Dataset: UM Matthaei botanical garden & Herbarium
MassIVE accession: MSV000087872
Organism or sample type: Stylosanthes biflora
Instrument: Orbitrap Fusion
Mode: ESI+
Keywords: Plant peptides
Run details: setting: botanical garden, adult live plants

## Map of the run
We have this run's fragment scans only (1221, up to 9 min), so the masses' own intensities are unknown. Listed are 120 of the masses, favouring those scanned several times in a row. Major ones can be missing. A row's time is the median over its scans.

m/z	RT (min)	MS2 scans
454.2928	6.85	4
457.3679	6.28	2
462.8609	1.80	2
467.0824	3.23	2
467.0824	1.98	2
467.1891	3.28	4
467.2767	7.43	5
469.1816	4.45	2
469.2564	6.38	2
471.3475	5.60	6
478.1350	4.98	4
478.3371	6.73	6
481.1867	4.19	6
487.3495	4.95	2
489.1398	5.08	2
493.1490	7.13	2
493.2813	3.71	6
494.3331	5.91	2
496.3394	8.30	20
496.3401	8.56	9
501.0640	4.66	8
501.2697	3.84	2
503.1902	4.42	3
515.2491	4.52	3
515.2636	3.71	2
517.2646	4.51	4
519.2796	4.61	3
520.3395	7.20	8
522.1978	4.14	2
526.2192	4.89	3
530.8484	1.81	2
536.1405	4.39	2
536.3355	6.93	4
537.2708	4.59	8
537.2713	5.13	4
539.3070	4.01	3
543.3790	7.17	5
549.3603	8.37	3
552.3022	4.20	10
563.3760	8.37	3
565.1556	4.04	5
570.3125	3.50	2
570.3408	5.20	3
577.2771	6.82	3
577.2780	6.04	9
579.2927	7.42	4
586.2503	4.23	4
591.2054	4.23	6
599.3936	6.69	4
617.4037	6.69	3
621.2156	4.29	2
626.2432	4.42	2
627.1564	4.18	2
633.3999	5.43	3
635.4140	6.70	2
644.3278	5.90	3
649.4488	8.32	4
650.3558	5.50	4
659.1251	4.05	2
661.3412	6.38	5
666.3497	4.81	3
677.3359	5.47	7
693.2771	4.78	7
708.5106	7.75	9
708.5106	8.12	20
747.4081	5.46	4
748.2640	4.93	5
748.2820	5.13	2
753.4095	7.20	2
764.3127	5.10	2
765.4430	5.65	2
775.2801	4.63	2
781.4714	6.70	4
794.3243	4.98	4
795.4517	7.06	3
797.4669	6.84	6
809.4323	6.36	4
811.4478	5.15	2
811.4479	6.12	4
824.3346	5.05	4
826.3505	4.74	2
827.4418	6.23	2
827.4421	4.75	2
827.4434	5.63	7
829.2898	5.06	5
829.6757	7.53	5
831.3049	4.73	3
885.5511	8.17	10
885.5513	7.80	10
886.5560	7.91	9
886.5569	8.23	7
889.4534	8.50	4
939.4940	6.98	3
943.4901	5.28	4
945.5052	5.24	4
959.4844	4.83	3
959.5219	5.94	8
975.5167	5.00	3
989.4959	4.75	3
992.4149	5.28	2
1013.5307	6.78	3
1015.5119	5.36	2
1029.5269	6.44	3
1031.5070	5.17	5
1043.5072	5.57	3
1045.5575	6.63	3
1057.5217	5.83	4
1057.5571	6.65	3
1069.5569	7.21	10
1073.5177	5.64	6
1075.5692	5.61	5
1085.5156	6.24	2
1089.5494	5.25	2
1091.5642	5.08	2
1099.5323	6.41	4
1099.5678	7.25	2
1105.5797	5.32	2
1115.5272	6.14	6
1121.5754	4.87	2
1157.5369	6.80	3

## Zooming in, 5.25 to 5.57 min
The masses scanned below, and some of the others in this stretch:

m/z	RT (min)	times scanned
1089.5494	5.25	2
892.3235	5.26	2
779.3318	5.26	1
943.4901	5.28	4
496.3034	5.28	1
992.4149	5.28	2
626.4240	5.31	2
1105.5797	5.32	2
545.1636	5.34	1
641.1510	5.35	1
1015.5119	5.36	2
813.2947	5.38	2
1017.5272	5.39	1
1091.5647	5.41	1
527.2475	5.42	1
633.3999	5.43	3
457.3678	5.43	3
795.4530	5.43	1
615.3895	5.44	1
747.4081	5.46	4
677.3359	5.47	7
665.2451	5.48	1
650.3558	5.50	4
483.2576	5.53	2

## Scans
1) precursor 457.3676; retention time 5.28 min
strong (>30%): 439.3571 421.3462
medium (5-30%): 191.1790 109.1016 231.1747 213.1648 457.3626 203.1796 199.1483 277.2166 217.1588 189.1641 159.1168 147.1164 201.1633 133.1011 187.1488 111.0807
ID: Composition C30H49O3+; not identified further. Possibly formed in the source.
Fragment ions: 457.3626 precursor; 439.3571 C30H47O2+ loss of H2O; 421.3462 C30H45O+ loss of 2 H2O; 277.2166 C18H29O2+ loss of C12H20O; 231.1747 C16H23O+; 217.1588 C15H21O+; 213.1648 C16H21+; 203.1796 C15H23+; 201.1633 C15H21+; 199.1483 C15H19+; 191.1790 C14H23+; 189.1641 C14H21+; 187.1488 C14H19+; 159.1168 C12H15+; 147.1164 C11H15+; 133.1011 C10H13+; 111.0807 C7H11O+; 109.1016 C8H13+

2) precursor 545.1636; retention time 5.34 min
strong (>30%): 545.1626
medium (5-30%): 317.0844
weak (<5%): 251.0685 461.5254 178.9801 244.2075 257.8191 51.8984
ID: Ion formula probably C25H30NaO12+.
Fragment ions: 545.1626 precursor; 317.0844 C11H18NaO9+; 251.0685 C14H12NaO3+

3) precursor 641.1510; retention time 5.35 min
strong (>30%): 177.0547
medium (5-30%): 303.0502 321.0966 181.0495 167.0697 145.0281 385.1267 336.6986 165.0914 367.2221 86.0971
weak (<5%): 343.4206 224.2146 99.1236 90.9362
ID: Likely formula C31H28O15 ([M+H]+, ion C31H29O15+).
Fragment ions: 385.1267 C21H21O7+; 321.0966 C16H17O7+; 303.0502 C15H11O7+; 181.0495 C9H9O4+; 177.0547 C10H9O3+; 167.0697 C9H11O3+; 165.0914 C10H13O2+; 145.0281 C9H5O2+
Candidates, with the chance of each: Quercetin-3-O-(6"-feruloyl)-.beta.-galactopyranoside, COc1cc(C=CC(=O)OCC2OC(Oc3c(-c4ccc(O)c(O)c4)oc4cc(O)cc(O)c4c3=O)C(O)C(O)C2O)ccc1O as [M+H]+ 14%; Delphinidin 3-feruloylglucoside, COc1cc(C=CC(=O)OCC2OC(Oc3cc4c(O)cc(O)cc4[o+]c3-c3cc(O)c(O)c(O)c3)C(O)C(O)C2O)ccc1O as [M]+ 6%; COc1cc(C=CC(=O)OCC2OC(Oc3cc(O)c4c(=O)c(O)c(-c5ccc(O)c(O)c5)oc4c3)C(O)C(O)C2O)ccc1O as [M+H]+ 3%; not listed 77%

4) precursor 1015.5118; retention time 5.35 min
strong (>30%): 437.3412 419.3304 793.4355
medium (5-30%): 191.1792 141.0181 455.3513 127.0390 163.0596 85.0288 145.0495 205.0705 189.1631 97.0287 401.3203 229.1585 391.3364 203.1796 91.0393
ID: Likely formula C50H78O21 ([M+H]+, ion C50H79O21+).
Fragment ions: 793.4355 C42H65O14+; 455.3513 C30H47O3+; 437.3412 C30H45O2+; 419.3304 C30H43O+; 401.3203 C30H41+; 391.3364 C29H43+; 229.1585 C16H21O+; 205.0705 C8H13O6+; 203.1796 C15H23+; 191.1792 C14H23+; 189.1631 C14H21+; 163.0596 C6H11O5+; 145.0495 C6H9O4+; 141.0181 C6H5O4+; 127.0390 C6H7O3+; 97.0287 C5H5O2+; 91.0393 C3H7O3+; 85.0288 C4H5O2+

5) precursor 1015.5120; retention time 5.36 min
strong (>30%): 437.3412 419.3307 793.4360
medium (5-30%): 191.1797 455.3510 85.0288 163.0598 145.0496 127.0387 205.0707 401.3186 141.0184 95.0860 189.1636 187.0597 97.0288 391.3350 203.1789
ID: Likely formula C50H78O21 ([M+H]+, ion C50H79O21+).
Fragment ions: 793.4360 C42H65O14+; 455.3510 C30H47O3+; 437.3412 C30H45O2+; 419.3307 C30H43O+; 401.3186 C30H41+; 391.3350 C29H43+; 205.0707 C8H13O6+; 203.1789 C15H23+; 191.1797 C14H23+; 189.1636 C14H21+; 187.0597 C8H11O5+; 163.0598 C6H11O5+; 145.0496 C6H9O4+; 141.0184 C6H5O4+; 127.0387 C6H7O3+; 97.0288 C5H5O2+; 95.0860 C7H11+; 85.0288 C4H5O2+

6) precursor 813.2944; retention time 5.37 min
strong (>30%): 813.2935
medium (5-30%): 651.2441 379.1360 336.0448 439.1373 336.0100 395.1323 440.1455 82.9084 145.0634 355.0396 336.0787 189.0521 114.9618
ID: Likely formula C39H50O17 ([M+Na]+, ion C39H50NaO17+). This scan alone may not settle the call.
Fragment ions: 813.2935 precursor; 379.1360 C17H24NaO8+; 336.0787 C23H12O3+•; 336.0448 C13H13NaO9+•; 189.0521 C9H10NaO3+; 145.0634 C8H10NaO+
Candidates for C39H50O17 [M+Na]+, with the chance of each: COc1cc(C2OCC3C(c4cc(OC)c(OC(CO)Cc5cc(OC)c(OC6OC(CO)C(O)C(O)C6O)c(OC)c5)c(OC)c4)OCC23)cc(OC)c1O (in silico) 8%; COc1cc(C2OCC3C(c4cc(OC)c(OC(CO)Cc5ccc(OC)c(OC6OC(CO)C(O)C(O)C6O)c5OC)c(OC)c4)OCC23)cc(OC)c1O (in silico) 5%; COc1cc(C2OCC3C(c4cc(OC)c(OC(C)C(O)c5cc(OC)c(OC6OC(CO)C(O)C(O)C6O)c(OC)c5)c(OC)c4)OCC23)cc(OC)c1O (in silico) 4%; not listed 83%

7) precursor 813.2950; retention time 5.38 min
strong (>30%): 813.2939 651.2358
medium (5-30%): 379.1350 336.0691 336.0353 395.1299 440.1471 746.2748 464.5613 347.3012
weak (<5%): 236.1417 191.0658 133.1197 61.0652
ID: Composition C39H50NaO17+; not identified further. This scan alone may not settle the call.

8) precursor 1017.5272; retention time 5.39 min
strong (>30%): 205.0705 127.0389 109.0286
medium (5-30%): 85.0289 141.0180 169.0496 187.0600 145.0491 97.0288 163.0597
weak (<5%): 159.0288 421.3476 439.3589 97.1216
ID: Composition C50H81O21+; not identified further.
Fragment ions: 439.3589 C30H47O2+; 421.3476 C30H45O+; 205.0705 C8H13O6+; 187.0600 C8H11O5+; 169.0496 C8H9O4+; 163.0597 C6H11O5+; 159.0288 C6H7O5+; 145.0491 C6H9O4+; 141.0180 C6H5O4+; 127.0389 C6H7O3+; 109.0286 C6H5O2+; 97.0288 C5H5O2+; 85.0289 C4H5O2+

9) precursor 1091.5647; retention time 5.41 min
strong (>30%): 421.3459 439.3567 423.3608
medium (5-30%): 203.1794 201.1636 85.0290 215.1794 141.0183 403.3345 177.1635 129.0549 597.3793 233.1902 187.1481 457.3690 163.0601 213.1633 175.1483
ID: Likely formula C53H86O23 ([M+H]+, ion C53H87O23+).
Fragment ions: 457.3690 C30H49O3+; 439.3567 C30H47O2+; 423.3608 C30H47O+; 421.3459 C30H45O+; 403.3345 C30H43+; 233.1902 C16H25O+; 215.1794 C16H23+; 213.1633 C16H21+; 203.1794 C15H23+; 201.1636 C15H21+; 187.1481 C14H19+; 177.1635 C13H21+; 175.1483 C13H19+; 163.0601 C6H11O5+; 141.0183 C6H5O4+; 129.0549 C6H9O3+; 85.0290 C4H5O2+
Candidates for C53H86O23 [M+H]+, with the chance of each: Kudzusaponin SA3, CC1OC(OC2C(OC3C(OC4CCC5(C)C(CCC6(C)C5CC=C5C7CC(C)(C)C(O)C(OC8OCC(O)C(O)C8O)C7(C)CCC56C)C4(C)CO)OC(C(=O)O)C(O)C3O)OC(CO)C(O)C2O)C(O)C(O)C1O 15%; CC1OC(OC2C(OC3C(OC4CCC5(C)C(CCC6(C)C5CC=C5C7CC(C)(C)C(OC8OCC(O)C(O)C8O)C(O)C7(C)CCC56C)C4(C)CO)OC(C(=O)O)C(O)C3O)OC(CO)C(O)C2O)C(O)C(O)C1O 3%; not listed 82%

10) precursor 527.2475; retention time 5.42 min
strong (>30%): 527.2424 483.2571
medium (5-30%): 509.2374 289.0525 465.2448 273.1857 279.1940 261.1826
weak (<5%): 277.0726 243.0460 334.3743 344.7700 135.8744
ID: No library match. Tentative formulas, best first: C25H36N4NaO7+ 0.22. Losses from the precursor: H2O to 509.2374, CO2 to 483.2571.

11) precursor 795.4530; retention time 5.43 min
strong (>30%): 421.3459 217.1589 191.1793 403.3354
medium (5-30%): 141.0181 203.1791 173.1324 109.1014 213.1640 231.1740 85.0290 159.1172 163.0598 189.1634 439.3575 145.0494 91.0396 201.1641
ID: Tentatively CC1(C)CC(=O)C2(C)CCC3(C)C(=CCC4C5(C)CCC(OC6OC(C(=O)O)C(O)C(O)C6OC6OC(CO)C(O)C(O)C6O)C(C)(CO)C5CCC43C)C2C1 or a related isomer (C42H66O14, [M+H]+).
Fragment ions: 439.3575 C30H47O2+; 421.3459 C30H45O+; 403.3354 C30H43+; 231.1740 C16H23O+; 217.1589 C15H21O+; 213.1640 C16H21+; 203.1791 C15H23+; 201.1641 C15H21+; 191.1793 C14H23+; 189.1634 C14H21+; 173.1324 C13H17+; 163.0598 C6H11O5+; 159.1172 C12H15+; 145.0494 C6H9O4+; 141.0181 C6H5O4+; 109.1014 C8H13+; 91.0396 C3H7O3+; 85.0290 C4H5O2+

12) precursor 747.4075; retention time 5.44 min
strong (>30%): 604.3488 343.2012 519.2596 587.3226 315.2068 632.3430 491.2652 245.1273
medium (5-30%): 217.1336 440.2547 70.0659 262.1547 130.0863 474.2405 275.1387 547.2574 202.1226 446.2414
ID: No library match. No formula scored well. Low-mass fragments fit 130.0863 C6H12NO2+, 70.0659 C4H8N+. Often a marker: 70.0659 (proline immonium); isomers are possible.

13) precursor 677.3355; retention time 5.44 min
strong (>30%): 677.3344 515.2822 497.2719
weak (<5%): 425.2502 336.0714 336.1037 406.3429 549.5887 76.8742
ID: Ion formula probably C30H54NaO15+. Another ion of the same compound would help confirm this.
Fragment ions: 677.3344 precursor; 515.2822 C24H44NaO10+ loss of C6H10O5; 497.2719 C24H42NaO9+ loss of C6H12O6; 425.2502 C21H38NaO7+

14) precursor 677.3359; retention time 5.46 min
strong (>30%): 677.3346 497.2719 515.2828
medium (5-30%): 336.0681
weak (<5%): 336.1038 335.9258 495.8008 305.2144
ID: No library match. Tentative formulas, best first: C36H53O10S+ 0.11. Losses from the precursor: C6H10O5 to 515.2828, C6H12O6 to 497.2719.

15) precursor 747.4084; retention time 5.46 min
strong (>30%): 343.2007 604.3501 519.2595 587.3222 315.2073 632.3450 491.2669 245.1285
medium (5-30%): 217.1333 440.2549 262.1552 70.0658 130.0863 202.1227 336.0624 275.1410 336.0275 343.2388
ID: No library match. No formula scored well. Low-mass fragments fit 130.0863 C6H12NO2+, 70.0658 C4H8N+. Often a marker: 70.0658 (proline immonium); isomers are possible.

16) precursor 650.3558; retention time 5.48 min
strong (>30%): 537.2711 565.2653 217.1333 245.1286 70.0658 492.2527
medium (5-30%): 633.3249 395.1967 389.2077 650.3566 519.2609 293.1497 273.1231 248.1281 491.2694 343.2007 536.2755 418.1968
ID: Likely formula C35H47N5O7 ([M+H]+, ion C35H48N5O7+).
Fragment ions: 650.3566 precursor; 565.2653 C30H37N4O7+ loss of C5H11N; 537.2711 C29H37N4O6+ loss of C6H11NO; 536.2755 C30H38N3O6+ loss of C5H10N2O; 519.2609 C29H35N4O5+ loss of C6H13NO2; 492.2527 C33H34NO3+; 491.2694 C33H35N2O2+; 418.1968 C21H28N3O6+; 395.1967 C23H27N2O4+; 389.2077 C21H29N2O5+; 293.1497 C15H21N2O4+; 273.1231 C15H17N2O3+; 248.1281 C14H18NO3+; 245.1286 C14H17N2O2+; 217.1333 C13H17N2O+; 70.0658 C4H8N+

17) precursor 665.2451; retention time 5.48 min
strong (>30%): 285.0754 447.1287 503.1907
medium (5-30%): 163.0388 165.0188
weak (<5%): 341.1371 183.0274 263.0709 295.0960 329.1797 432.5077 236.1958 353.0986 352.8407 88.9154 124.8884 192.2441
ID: Likely formula C32H40O15 ([M+H]+, ion C32H41O15+).
Fragment ions: 503.1907 C26H31O10+ loss of C6H10O5; 447.1287 C22H23O10+; 285.0754 C16H13O5+; 165.0188 C8H5O4+; 163.0388 C9H7O3+
Candidates for C32H40O15 [M+H]+, with the chance of each: Flavaprenin 7,4'-diglucoside, CC(C)=CCc1c(OC2OC(CO)C(O)C(O)C2O)cc(O)c2c1OC(c1ccc(OC3OC(CO)C(O)C(O)C3O)cc1)CC2=O 18%; not listed 82%

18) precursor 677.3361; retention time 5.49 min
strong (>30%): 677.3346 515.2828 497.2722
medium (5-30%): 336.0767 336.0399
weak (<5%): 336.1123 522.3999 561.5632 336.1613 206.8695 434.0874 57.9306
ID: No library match. No formula scored well. Losses from the precursor: C6H10O5 to 515.2828, C6H12O6 to 497.2722.

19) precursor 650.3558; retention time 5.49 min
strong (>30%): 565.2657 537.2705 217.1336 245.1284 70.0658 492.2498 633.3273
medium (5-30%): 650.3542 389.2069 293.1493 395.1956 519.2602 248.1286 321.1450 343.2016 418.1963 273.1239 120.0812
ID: Likely formula C35H47N5O7 ([M+H]+, ion C35H48N5O7+).
Fragment ions: 650.3542 precursor; 633.3273 C35H45N4O7+ loss of NH3; 565.2657 C30H37N4O7+ loss of C5H11N; 537.2705 C29H37N4O6+ loss of C6H11NO; 519.2602 C29H35N4O5+ loss of C6H13NO2; 492.2498 C28H34N3O5+ loss of C7H14N2O2; 418.1963 C21H28N3O6+; 389.2069 C21H29N2O5+; 343.2016 C20H27N2O3+; 321.1450 C16H21N2O5+; 293.1493 C15H21N2O4+; 273.1239 C15H17N2O3+; 248.1286 C14H18NO3+; 245.1284 C14H17N2O2+; 217.1336 C13H17N2O+; 120.0812 C8H10N+; 70.0658 C4H8N+

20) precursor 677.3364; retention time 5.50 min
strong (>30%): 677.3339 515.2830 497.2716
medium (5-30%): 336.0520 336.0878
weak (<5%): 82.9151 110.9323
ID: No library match. No formula scored well. Losses from the precursor: C6H10O5 to 515.2830, C6H12O6 to 497.2716.

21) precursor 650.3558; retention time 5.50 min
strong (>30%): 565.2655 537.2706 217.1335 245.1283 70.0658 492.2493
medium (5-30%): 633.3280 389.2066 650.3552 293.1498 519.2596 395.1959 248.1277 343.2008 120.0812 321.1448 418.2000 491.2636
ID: Likely formula C35H47N5O7 ([M+H]+, ion C35H48N5O7+).
Fragment ions: 650.3552 precursor; 633.3280 C35H45N4O7+ loss of NH3; 565.2655 C30H37N4O7+ loss of C5H11N; 537.2706 C29H37N4O6+ loss of C6H11NO; 519.2596 C29H35N4O5+ loss of C6H13NO2; 492.2493 C28H34N3O5+ loss of C7H14N2O2; 395.1959 C23H27N2O4+; 389.2066 C21H29N2O5+; 321.1448 C16H21N2O5+; 293.1498 C15H21N2O4+; 248.1277 C14H18NO3+; 245.1283 C14H17N2O2+; 217.1335 C13H17N2O+; 120.0812 C8H10N+; 70.0658 C4H8N+

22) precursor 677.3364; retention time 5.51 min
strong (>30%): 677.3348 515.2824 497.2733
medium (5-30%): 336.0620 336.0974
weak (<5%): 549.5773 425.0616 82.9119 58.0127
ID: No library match. Tentative formulas, best first: C30H54NaO15+ 0.16. Losses from the precursor: C6H10O5 to 515.2824, C6H12O6 to 497.2733.

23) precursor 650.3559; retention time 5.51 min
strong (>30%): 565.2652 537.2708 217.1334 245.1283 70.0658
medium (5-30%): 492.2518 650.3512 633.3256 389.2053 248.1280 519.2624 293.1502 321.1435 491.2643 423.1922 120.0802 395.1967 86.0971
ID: Likely formula C35H47N5O7 ([M+H]+, ion C35H48N5O7+).
Fragment ions: 650.3512 precursor; 633.3256 C35H45N4O7+ loss of NH3; 565.2652 C30H37N4O7+ loss of C5H11N; 537.2708 C29H37N4O6+ loss of C6H11NO; 491.2643 C28H35N4O4+ loss of C7H13NO3; 423.1922 C24H27N2O5+; 395.1967 C23H27N2O4+; 389.2053 C16H29N4O7+; 293.1502 C15H21N2O4+; 248.1280 C14H18NO3+; 245.1283 C14H17N2O2+; 217.1334 C13H17N2O+; 120.0802 C8H10N+; 86.0971 C5H12N+; 70.0658 C4H8N+

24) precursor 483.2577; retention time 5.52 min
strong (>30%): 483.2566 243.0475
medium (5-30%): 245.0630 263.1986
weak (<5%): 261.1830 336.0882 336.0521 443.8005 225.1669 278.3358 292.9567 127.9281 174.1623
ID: Ion formula probably C23H40NaO9+.
Fragment ions: 483.2566 precursor; 263.1986 C15H28NaO2+; 261.1830 C15H26NaO2+; 245.0630 C8H14NaO7+; 243.0475 C8H12NaO7+

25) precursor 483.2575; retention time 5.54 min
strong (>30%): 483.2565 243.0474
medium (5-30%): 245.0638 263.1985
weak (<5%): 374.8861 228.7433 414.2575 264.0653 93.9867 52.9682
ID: Ion formula probably C23H40NaO9+.
Fragment ions: 483.2565 precursor; 263.1985 C15H28NaO2+; 245.0638 C8H14NaO7+; 243.0474 C8H12NaO7+

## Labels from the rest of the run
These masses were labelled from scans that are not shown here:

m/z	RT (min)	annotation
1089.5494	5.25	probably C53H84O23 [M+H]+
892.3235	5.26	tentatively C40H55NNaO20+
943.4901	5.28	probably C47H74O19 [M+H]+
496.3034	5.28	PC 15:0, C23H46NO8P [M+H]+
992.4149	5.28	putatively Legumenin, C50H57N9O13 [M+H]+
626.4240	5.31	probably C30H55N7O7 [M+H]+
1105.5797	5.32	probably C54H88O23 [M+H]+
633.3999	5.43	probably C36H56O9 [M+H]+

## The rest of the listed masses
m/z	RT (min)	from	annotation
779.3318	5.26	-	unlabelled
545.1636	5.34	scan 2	tentatively C25H30NaO12+
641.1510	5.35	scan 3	probably C31H28O15 [M+H]+
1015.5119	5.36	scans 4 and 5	probably C50H78O21 [M+H]+
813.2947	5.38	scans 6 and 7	probably C39H50O17 [M+Na]+
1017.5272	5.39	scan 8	C50H81O21+
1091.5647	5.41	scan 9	probably C53H86O23 [M+H]+
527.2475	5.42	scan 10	unlabelled
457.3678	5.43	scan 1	C30H49O3+
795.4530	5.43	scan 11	tentatively CC1(C)CC(=O)C2(C)CCC3(C)C(=CCC4C5(C)CCC(OC6OC(C(=O)O)C(O)C(O)C6OC6OC(CO)C(O)C(O)C6O)C(C)(CO)C5CCC43C)C2C1 or an isomer, C42H66O14 [M+H]+
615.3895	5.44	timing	probably [M+H-H2O]+ of the molecule that gives 633.3999 (C36H56O9)
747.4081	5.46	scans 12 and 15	unlabelled
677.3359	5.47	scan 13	tentatively C30H54NaO15+
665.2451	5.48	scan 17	probably C32H40O15 [M+H]+
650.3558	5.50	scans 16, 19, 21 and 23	probably C35H47N5O7 [M+H]+
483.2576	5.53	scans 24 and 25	tentatively C23H40NaO9+

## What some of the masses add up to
- At 5.43 min, 2 masses probably come from one molecule, C36H56O9: 633.3999 [M+H]+ and 615.3895 [M+H-H2O]+.